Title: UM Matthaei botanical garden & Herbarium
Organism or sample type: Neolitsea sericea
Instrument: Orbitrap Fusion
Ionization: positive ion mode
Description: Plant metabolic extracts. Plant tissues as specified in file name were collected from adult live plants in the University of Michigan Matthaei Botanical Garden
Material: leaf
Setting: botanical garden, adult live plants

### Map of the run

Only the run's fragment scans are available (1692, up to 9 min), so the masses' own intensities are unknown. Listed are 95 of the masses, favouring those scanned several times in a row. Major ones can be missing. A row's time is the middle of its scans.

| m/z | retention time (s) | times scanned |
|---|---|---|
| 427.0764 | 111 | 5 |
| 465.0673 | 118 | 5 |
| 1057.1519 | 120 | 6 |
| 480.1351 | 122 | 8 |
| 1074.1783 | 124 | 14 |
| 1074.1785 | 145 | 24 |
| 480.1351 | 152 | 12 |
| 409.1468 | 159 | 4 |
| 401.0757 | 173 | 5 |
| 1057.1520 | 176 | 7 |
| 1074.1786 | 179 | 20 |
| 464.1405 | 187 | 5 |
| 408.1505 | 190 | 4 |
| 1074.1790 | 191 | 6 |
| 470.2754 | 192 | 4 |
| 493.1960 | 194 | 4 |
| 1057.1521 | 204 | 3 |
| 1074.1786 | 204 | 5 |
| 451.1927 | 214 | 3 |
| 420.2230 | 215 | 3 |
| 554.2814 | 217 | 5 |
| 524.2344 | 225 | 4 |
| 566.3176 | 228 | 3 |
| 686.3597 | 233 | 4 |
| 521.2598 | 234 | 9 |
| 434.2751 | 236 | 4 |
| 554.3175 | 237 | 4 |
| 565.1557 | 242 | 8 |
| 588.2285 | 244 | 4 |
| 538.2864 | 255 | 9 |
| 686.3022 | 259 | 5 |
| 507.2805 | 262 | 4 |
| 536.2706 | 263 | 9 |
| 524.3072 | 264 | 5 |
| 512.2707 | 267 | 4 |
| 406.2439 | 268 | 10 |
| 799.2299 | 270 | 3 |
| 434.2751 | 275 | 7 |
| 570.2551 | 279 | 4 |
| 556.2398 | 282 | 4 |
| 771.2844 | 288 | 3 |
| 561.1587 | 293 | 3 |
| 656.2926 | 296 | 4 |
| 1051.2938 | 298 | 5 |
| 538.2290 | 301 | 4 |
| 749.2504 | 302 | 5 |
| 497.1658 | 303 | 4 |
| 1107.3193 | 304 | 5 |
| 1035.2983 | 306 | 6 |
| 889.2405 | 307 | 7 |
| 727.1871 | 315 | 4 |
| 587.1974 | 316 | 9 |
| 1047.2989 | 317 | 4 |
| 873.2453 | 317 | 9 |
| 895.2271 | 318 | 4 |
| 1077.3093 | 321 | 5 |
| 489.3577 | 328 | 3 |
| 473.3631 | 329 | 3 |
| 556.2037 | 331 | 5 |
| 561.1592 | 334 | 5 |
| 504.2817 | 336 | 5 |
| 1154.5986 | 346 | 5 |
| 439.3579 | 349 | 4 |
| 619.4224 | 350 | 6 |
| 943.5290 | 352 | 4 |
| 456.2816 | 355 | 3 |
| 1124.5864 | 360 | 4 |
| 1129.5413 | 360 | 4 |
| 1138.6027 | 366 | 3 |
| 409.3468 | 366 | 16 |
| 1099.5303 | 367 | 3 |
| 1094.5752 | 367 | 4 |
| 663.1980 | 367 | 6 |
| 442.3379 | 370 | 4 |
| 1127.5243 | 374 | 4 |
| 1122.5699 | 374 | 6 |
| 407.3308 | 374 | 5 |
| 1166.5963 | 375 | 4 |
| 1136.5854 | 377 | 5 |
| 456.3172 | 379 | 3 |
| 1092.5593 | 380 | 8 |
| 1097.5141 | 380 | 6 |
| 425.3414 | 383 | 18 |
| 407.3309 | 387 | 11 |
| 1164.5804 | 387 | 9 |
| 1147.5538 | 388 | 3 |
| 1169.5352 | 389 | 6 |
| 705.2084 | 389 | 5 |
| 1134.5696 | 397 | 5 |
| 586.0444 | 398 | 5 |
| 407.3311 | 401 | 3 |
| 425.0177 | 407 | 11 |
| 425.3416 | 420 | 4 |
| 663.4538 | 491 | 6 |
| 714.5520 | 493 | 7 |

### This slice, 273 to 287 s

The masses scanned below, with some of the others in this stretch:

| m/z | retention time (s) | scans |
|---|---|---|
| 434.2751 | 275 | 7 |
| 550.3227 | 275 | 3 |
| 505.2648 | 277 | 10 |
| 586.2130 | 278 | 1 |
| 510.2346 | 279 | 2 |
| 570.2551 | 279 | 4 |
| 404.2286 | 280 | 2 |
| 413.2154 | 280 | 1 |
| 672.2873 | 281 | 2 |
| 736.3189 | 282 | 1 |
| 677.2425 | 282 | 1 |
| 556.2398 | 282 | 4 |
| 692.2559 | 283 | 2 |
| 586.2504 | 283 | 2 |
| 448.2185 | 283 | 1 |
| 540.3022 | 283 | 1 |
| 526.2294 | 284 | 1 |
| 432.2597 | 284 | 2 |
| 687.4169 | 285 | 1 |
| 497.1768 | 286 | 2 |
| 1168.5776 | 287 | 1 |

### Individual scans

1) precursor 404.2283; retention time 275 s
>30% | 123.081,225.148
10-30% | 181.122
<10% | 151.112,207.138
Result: Ion C19H34NO8+, likely [M+NH4]+ of C19H30O8; structure open. (p = 0.99).
Assigned peaks: m/z 225.148 C13H21O3+ (loss of C6H13NO5); m/z 207.138 C13H19O2+ (loss of C6H15NO6); m/z 181.122 C11H17O2+; m/z 151.112 C10H15O+; m/z 123.081 C8H11O+
Ranked candidates for C19H30O8 [M+NH4]+: CC1=CC(=O)CC(C)(C)C1C1OC1C(C)OC1OC(CO)C(O)C(O)C1O (in silico): 0.07; CC(=O)CCC1=C(C)C(=O)C(OC2OC(CO)C(O)C(O)C2O)CC1(C)C: 0.06; something else: 0.87

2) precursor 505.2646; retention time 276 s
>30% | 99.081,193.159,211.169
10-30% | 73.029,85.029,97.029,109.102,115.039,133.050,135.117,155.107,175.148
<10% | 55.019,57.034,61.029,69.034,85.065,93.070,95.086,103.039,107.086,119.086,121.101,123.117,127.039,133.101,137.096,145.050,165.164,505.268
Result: The ion is C24H41O11+. (p = 0.99).
Assigned peaks: m/z 505.268 C24H41O11+ (precursor); m/z 211.169 C13H23O2+; m/z 193.159 C13H21O+; m/z 175.148 C13H19+; m/z 165.164 C12H21+; m/z 155.107 C9H15O2+; m/z 145.050 C6H9O4+; m/z 137.096 C9H13O+; m/z 135.117 C10H15+; m/z 133.101 C10H13+; m/z 133.050 C5H9O4+; m/z 127.039 C6H7O3+; m/z 123.117 C9H15+; m/z 121.101 C9H13+; m/z 119.086 C9H11+; m/z 115.039 C5H7O3+; m/z 109.102 C8H13+; m/z 99.081 C6H11O+; m/z 97.029 C5H5O2+; m/z 95.086 C7H11+; m/z 85.029 C4H5O2+; m/z 73.029 C3H5O2+; m/z 57.034 C3H5O+

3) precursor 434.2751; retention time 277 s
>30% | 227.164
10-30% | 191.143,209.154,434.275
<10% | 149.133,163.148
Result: The ion is C21H40NO8+. (p = 0.97).
Assigned peaks: m/z 434.275 C21H40NO8+ (precursor); m/z 227.164 C13H23O3+; m/z 209.154 C13H21O2+; m/z 191.143 C13H19O+

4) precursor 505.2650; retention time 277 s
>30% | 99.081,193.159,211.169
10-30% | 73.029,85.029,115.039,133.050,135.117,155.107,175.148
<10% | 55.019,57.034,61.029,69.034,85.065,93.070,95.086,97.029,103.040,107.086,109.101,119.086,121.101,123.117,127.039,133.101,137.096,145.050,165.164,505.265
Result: The ion is C24H41O11+. (p = 0.99).
Assigned peaks: m/z 505.265 C24H41O11+ (precursor); m/z 211.169 C13H23O2+; m/z 193.159 C13H21O+; m/z 175.148 C13H19+; m/z 155.107 C9H15O2+; m/z 145.050 C6H9O4+; m/z 137.096 C9H13O+; m/z 135.117 C10H15+; m/z 133.050 C5H9O4+; m/z 127.039 C6H7O3+; m/z 121.101 C9H13+; m/z 115.039 C5H7O3+; m/z 109.101 C8H13+; m/z 99.081 C6H11O+; m/z 97.029 C5H5O2+; m/z 85.029 C4H5O2+; m/z 73.029 C3H5O2+; m/z 69.034 C4H5O+; m/z 57.034 C3H5O+

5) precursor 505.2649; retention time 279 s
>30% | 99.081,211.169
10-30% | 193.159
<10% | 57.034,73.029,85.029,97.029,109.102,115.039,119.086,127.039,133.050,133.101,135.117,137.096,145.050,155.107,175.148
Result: The ion is C24H41O11+. (p = 0.99).
Assigned peaks: m/z 211.169 C13H23O2+; m/z 193.159 C13H21O+; m/z 175.148 C13H19+; m/z 155.107 C9H15O2+; m/z 135.117 C10H15+; m/z 133.050 C5H9O4+; m/z 115.039 C5H7O3+; m/z 99.081 C6H11O+; m/z 97.029 C5H5O2+; m/z 85.029 C4H5O2+; m/z 73.029 C3H5O2+

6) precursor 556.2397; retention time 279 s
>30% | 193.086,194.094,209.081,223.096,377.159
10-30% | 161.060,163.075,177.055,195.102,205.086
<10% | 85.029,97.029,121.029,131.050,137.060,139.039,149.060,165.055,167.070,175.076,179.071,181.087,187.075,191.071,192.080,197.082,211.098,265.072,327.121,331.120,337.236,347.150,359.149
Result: Ion C26H38NO12+, likely [M+NH4]+ of C26H34O12; structure open. (p = 0.98).
Assigned peaks: m/z 377.159 C20H25O7+ (loss of C6H13NO5); m/z 359.149 C20H23O6+ (loss of C6H15NO6); m/z 347.150 C19H23O6+; m/z 223.096 C12H15O4+; m/z 209.081 C11H13O4+; m/z 205.086 C12H13O3+; m/z 197.082 C10H13O4+; m/z 195.102 C11H15O3+; m/z 194.094 C11H14O3+•; m/z 193.086 C11H13O3+; m/z 191.071 C11H11O3+; m/z 187.075 C12H11O2+; m/z 181.087 C10H13O3+; m/z 179.071 C10H11O3+; m/z 177.055 C10H9O3+; m/z 175.076 C11H11O2+; m/z 167.070 C9H11O3+; m/z 165.055 C9H9O3+; m/z 163.075 C10H11O2+; m/z 161.060 C10H9O2+; m/z 121.029 C7H5O2+
Ranked candidates for C26H34O12 [M+NH4]+: COc1cc(C2Oc3cc(CCCO)cc(OC4OC(CO)C(O)C(O)C4O)c3OC2C)cc(OC)c1O: 0.44; COc1cc(C2Oc3cc(CCCO)cc(OC4(O)OCC(CO)C(O)C4O)c3OC2C)cc(OC)c1O: 0.18; something else: 0.38

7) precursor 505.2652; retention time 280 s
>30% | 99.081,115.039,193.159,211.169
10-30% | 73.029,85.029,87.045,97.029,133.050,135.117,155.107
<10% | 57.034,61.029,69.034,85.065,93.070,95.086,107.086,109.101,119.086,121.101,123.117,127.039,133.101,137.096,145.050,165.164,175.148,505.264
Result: The ion is C24H41O11+. (p = 0.99).
Assigned peaks: m/z 505.264 C24H41O11+ (precursor); m/z 211.169 C13H23O2+; m/z 193.159 C13H21O+; m/z 175.148 C13H19+; m/z 155.107 C9H15O2+; m/z 145.050 C6H9O4+; m/z 137.096 C9H13O+; m/z 135.117 C10H15+; m/z 133.050 C5H9O4+; m/z 115.039 C5H7O3+; m/z 109.101 C8H13+; m/z 99.081 C6H11O+; m/z 97.029 C5H5O2+; m/z 95.086 C7H11+; m/z 87.045 C4H7O2+; m/z 85.029 C4H5O2+; m/z 73.029 C3H5O2+; m/z 69.034 C4H5O+; m/z 57.034 C3H5O+

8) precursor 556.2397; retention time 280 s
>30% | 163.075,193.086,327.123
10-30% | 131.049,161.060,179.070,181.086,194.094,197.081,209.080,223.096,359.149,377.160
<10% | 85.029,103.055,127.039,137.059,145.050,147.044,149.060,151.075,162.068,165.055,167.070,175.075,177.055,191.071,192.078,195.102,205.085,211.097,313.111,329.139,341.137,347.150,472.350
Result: Ion C26H38NO12+, likely [M+NH4]+ of C26H34O12; structure open. (p = 0.95).
Assigned peaks: m/z 377.160 C20H25O7+ (loss of C6H13NO5); m/z 359.149 C20H23O6+ (loss of C6H15NO6); m/z 347.150 C19H23O6+; m/z 223.096 C12H15O4+; m/z 209.080 C11H13O4+; m/z 205.085 C12H13O3+; m/z 197.081 C10H13O4+; m/z 194.094 C11H14O3+•; m/z 193.086 C11H13O3+; m/z 181.086 C10H13O3+; m/z 179.070 C10H11O3+; m/z 177.055 C10H9O3+; m/z 175.075 C11H11O2+; m/z 167.070 C9H11O3+; m/z 163.075 C10H11O2+; m/z 161.060 C10H9O2+; m/z 147.044 C9H7O2+; m/z 131.049 C9H7O+; m/z 85.029 C4H5O2+

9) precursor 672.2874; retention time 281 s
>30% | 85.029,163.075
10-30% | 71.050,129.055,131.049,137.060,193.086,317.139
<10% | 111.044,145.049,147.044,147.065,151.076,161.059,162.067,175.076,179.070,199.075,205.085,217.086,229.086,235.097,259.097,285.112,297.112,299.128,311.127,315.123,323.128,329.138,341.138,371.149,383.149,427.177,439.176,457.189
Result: Ion C31H46NO15+, likely [M+NH4]+ of C31H42O15; structure open. (p = 0.98).
Assigned peaks: m/z 341.138 C20H21O5+; m/z 323.128 C20H19O4+; m/z 317.139 C18H21O5+; m/z 315.123 C18H19O5+; m/z 311.127 C19H19O4+; m/z 299.128 C18H19O4+; m/z 297.112 C18H17O4+; m/z 285.112 C17H17O4+; m/z 259.097 C15H15O4+; m/z 235.097 C13H15O4+; m/z 217.086 C13H13O3+; m/z 205.085 C12H13O3+; m/z 193.086 C11H13O3+; m/z 175.076 C11H11O2+; m/z 163.075 C10H11O2+; m/z 161.059 C10H9O2+; m/z 151.076 C9H11O2+; m/z 147.065 C6H11O4+; m/z 137.060 C8H9O2+; m/z 131.049 C9H7O+; m/z 129.055 C6H9O3+; m/z 111.044 C6H7O2+; m/z 85.029 C4H5O2+; m/z 71.050 C4H7O+

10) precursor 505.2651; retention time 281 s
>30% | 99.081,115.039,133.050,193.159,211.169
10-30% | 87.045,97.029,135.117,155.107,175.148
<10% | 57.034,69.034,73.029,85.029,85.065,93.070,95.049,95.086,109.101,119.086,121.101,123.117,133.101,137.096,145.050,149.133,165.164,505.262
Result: The ion is C24H41O11+. (p = 0.99).
Assigned peaks: m/z 505.262 C24H41O11+ (precursor); m/z 211.169 C13H23O2+; m/z 193.159 C13H21O+; m/z 175.148 C13H19+; m/z 155.107 C9H15O2+; m/z 137.096 C9H13O+; m/z 135.117 C10H15+; m/z 133.050 C5H9O4+; m/z 123.117 C9H15+; m/z 121.101 C9H13+; m/z 115.039 C5H7O3+; m/z 109.101 C8H13+; m/z 99.081 C6H11O+; m/z 97.029 C5H5O2+; m/z 87.045 C4H7O2+; m/z 85.029 C4H5O2+; m/z 69.034 C4H5O+; m/z 57.034 C3H5O+

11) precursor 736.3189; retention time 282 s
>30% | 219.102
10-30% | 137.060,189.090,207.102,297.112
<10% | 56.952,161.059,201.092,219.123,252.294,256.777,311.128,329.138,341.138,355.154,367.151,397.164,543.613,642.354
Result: Ion C36H50NO15+, likely [M+NH4]+ of C36H46O15; structure open. (p = 0.94).
Assigned peaks: m/z 397.164 C23H25O6+; m/z 355.154 C21H23O5+; m/z 341.138 C20H21O5+; m/z 329.138 C19H21O5+; m/z 297.112 C18H17O4+; m/z 219.123 C10H19O5+; m/z 219.102 C13H15O3+; m/z 207.102 C12H15O3+; m/z 189.090 C12H13O2+; m/z 161.059 C10H9O2+; m/z 137.060 C8H9O2+

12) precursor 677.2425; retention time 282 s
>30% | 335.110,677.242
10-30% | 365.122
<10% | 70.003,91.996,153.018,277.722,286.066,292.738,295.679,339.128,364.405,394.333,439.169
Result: Comes out with scan 9, and together they fit one molecule, C31H42O15, as [M+NH4]+ there and [M+Na]+ here. That would make the ion C31H42NaO15+.
Assigned peaks: m/z 677.242 C31H42NaO15+ (precursor); m/z 335.110 C15H20NaO7+; m/z 153.018 C7H5O4+

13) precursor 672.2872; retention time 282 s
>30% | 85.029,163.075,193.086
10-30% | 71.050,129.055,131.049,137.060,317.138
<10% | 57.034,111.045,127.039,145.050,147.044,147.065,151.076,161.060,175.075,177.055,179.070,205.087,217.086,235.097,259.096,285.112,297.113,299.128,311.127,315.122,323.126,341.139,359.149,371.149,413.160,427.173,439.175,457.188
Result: Ion C31H46NO15+, likely [M+NH4]+ of C31H42O15; structure open. (p = 0.98).
Assigned peaks: m/z 371.149 C21H23O6+; m/z 341.139 C20H21O5+; m/z 317.138 C18H21O5+; m/z 299.128 C18H19O4+; m/z 297.113 C18H17O4+; m/z 285.112 C17H17O4+; m/z 235.097 C13H15O4+; m/z 217.086 C13H13O3+; m/z 193.086 C11H13O3+; m/z 175.075 C11H11O2+; m/z 163.075 C10H11O2+; m/z 161.060 C10H9O2+; m/z 151.076 C9H11O2+; m/z 147.065 C6H11O4+; m/z 137.060 C8H9O2+; m/z 131.049 C9H7O+; m/z 129.055 C6H9O3+; m/z 111.045 C6H7O2+; m/z 85.029 C4H5O2+; m/z 71.050 C4H7O+

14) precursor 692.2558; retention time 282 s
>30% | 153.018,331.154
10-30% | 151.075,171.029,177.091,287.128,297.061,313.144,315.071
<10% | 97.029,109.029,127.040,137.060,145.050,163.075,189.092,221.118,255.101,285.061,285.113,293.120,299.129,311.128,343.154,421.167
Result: Ion C33H42NO15+, likely [M+NH4]+ of C33H38O15; structure open. (p = 0.99). Likely class: 2-arylbenzofuran flavonoids.
Assigned peaks: m/z 343.154 C20H23O5+; m/z 331.154 C19H23O5+; m/z 315.071 C13H15O9+; m/z 313.144 C19H21O4+; m/z 297.061 C13H13O8+; m/z 287.128 C17H19O4+; m/z 285.061 C12H13O8+; m/z 221.118 C13H17O3+; m/z 189.092 C12H13O2+; m/z 177.091 C11H13O2+; m/z 171.029 C7H7O5+; m/z 163.075 C10H11O2+; m/z 153.018 C7H5O4+; m/z 151.075 C9H11O2+; m/z 137.060 C8H9O2+; m/z 127.040 C6H7O3+; m/z 97.029 C5H5O2+

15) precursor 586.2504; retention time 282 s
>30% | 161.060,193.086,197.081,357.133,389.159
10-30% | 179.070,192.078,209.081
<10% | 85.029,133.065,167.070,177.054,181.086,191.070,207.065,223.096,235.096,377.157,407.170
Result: Ion C27H40NO13+, likely [M+NH4]+ of C27H36O13; structure open. (p = 0.99).
Assigned peaks: m/z 389.159 C21H25O7+ (loss of C6H15NO6); m/z 223.096 C12H15O4+; m/z 209.081 C11H13O4+; m/z 197.081 C10H13O4+; m/z 193.086 C11H13O3+; m/z 192.078 C11H12O3+•; m/z 191.070 C11H11O3+; m/z 179.070 C10H11O3+; m/z 167.070 C9H11O3+; m/z 161.060 C10H9O2+

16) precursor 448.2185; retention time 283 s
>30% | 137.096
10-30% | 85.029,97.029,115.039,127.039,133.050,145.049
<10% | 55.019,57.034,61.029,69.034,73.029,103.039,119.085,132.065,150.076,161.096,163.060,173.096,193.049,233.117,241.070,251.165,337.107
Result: Ion C20H34NO10+, likely [M+NH4]+ of C20H30O10; structure open. (p = 0.95).
Assigned peaks: m/z 161.096 C11H13O+; m/z 150.076 C5H12NO4+; m/z 145.049 C6H9O4+; m/z 137.096 C9H13O+; m/z 133.050 C5H9O4+; m/z 127.039 C6H7O3+; m/z 115.039 C5H7O3+; m/z 97.029 C5H5O2+; m/z 85.029 C4H5O2+; m/z 73.029 C3H5O2+; m/z 57.034 C3H5O+

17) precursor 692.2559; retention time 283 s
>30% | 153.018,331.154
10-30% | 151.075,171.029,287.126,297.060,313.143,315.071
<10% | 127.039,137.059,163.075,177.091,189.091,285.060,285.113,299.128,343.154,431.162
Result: Ion C33H42NO15+, likely [M+NH4]+ of C33H38O15; structure open. (p = 0.99). Likely class: 2-arylbenzofuran flavonoids.
Assigned peaks: m/z 343.154 C20H23O5+; m/z 331.154 C19H23O5+; m/z 315.071 C13H15O9+; m/z 313.143 C19H21O4+; m/z 299.128 C18H19O4+; m/z 297.060 C13H13O8+; m/z 285.113 C17H17O4+; m/z 285.060 C12H13O8+; m/z 189.091 C12H13O2+; m/z 177.091 C11H13O2+; m/z 171.029 C7H7O5+; m/z 163.075 C10H11O2+; m/z 153.018 C7H5O4+; m/z 151.075 C9H11O2+; m/z 137.059 C8H9O2+; m/z 127.039 C6H7O3+

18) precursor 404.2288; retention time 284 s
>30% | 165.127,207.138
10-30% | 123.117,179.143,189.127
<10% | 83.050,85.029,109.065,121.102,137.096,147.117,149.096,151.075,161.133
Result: Ion C19H34NO8+, likely [M+NH4]+ of C19H30O8; structure open. (p = 0.99).
Assigned peaks: m/z 207.138 C13H19O2+ (loss of C6H15NO6); m/z 189.127 C13H17O+; m/z 179.143 C12H19O+; m/z 165.127 C11H17O+; m/z 161.133 C12H17+; m/z 151.075 C9H11O2+; m/z 147.117 C11H15+; m/z 137.096 C9H13O+; m/z 123.117 C9H15+; m/z 85.029 C4H5O2+
Ranked candidates for C19H30O8 [M+NH4]+: CC(=O)CCC1=C(C)C(=O)C(OC2OC(CO)C(O)C(O)C2O)CC1(C)C: 0.07; CC(=O)C=CC12OC1(C)CC(OC1OC(CO)C(O)C(O)C1O)CC2(C)C: 0.03; something else: 0.90

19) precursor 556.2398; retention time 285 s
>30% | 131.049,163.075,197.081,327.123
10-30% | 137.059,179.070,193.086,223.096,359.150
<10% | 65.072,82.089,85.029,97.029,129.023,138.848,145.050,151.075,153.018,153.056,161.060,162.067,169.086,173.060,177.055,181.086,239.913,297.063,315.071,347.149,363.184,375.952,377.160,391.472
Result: Ion C26H38NO12+, likely [M+NH4]+ of C26H34O12; structure open. (p = 0.97).
Assigned peaks: m/z 377.160 C20H25O7+ (loss of C6H13NO5); m/z 359.150 C20H23O6+ (loss of C6H15NO6); m/z 347.149 C19H23O6+; m/z 315.071 C13H15O9+; m/z 223.096 C12H15O4+; m/z 197.081 C10H13O4+; m/z 193.086 C11H13O3+; m/z 181.086 C10H13O3+; m/z 179.070 C10H11O3+; m/z 177.055 C10H9O3+; m/z 169.086 C9H13O3+; m/z 163.075 C10H11O2+; m/z 161.060 C10H9O2+; m/z 153.018 C7H5O4+; m/z 151.075 C9H11O2+; m/z 137.059 C8H9O2+; m/z 131.049 C9H7O+; m/z 85.029 C4H5O2+

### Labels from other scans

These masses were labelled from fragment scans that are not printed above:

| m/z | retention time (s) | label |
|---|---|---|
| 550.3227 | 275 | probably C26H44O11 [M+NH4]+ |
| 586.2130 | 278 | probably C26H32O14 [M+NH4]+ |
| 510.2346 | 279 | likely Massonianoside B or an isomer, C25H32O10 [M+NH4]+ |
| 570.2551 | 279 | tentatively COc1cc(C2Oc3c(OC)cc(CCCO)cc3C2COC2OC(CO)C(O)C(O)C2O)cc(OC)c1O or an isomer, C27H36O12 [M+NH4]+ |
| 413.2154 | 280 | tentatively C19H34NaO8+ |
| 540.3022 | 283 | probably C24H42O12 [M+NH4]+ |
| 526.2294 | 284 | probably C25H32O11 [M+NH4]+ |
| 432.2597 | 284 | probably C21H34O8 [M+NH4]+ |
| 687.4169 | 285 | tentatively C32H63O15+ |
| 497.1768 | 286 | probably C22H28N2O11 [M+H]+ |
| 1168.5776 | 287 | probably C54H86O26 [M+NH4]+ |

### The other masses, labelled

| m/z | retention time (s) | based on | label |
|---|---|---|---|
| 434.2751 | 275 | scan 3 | C21H40NO8+ |
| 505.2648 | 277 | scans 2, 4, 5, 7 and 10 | C24H41O11+ |
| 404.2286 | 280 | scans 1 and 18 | probably C19H30O8 [M+NH4]+ |
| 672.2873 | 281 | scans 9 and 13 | probably C31H42O15 [M+NH4]+ |
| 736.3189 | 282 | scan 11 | probably C36H46O15 [M+NH4]+ |
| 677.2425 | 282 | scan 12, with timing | probably [M+Na]+ of the molecule that gives 672.2873 (C31H42O15) |
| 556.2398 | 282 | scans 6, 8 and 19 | probably C26H34O12 [M+NH4]+ |
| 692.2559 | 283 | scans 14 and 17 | probably C33H38O15 [M+NH4]+ |
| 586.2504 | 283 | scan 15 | probably C27H36O13 [M+NH4]+ |
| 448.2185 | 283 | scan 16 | probably C20H30O10 [M+NH4]+ |

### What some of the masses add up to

- At 281 s, 2 masses probably come from one molecule, C31H42O15: 672.2873 [M+NH4]+ and 677.2425 [M+Na]+.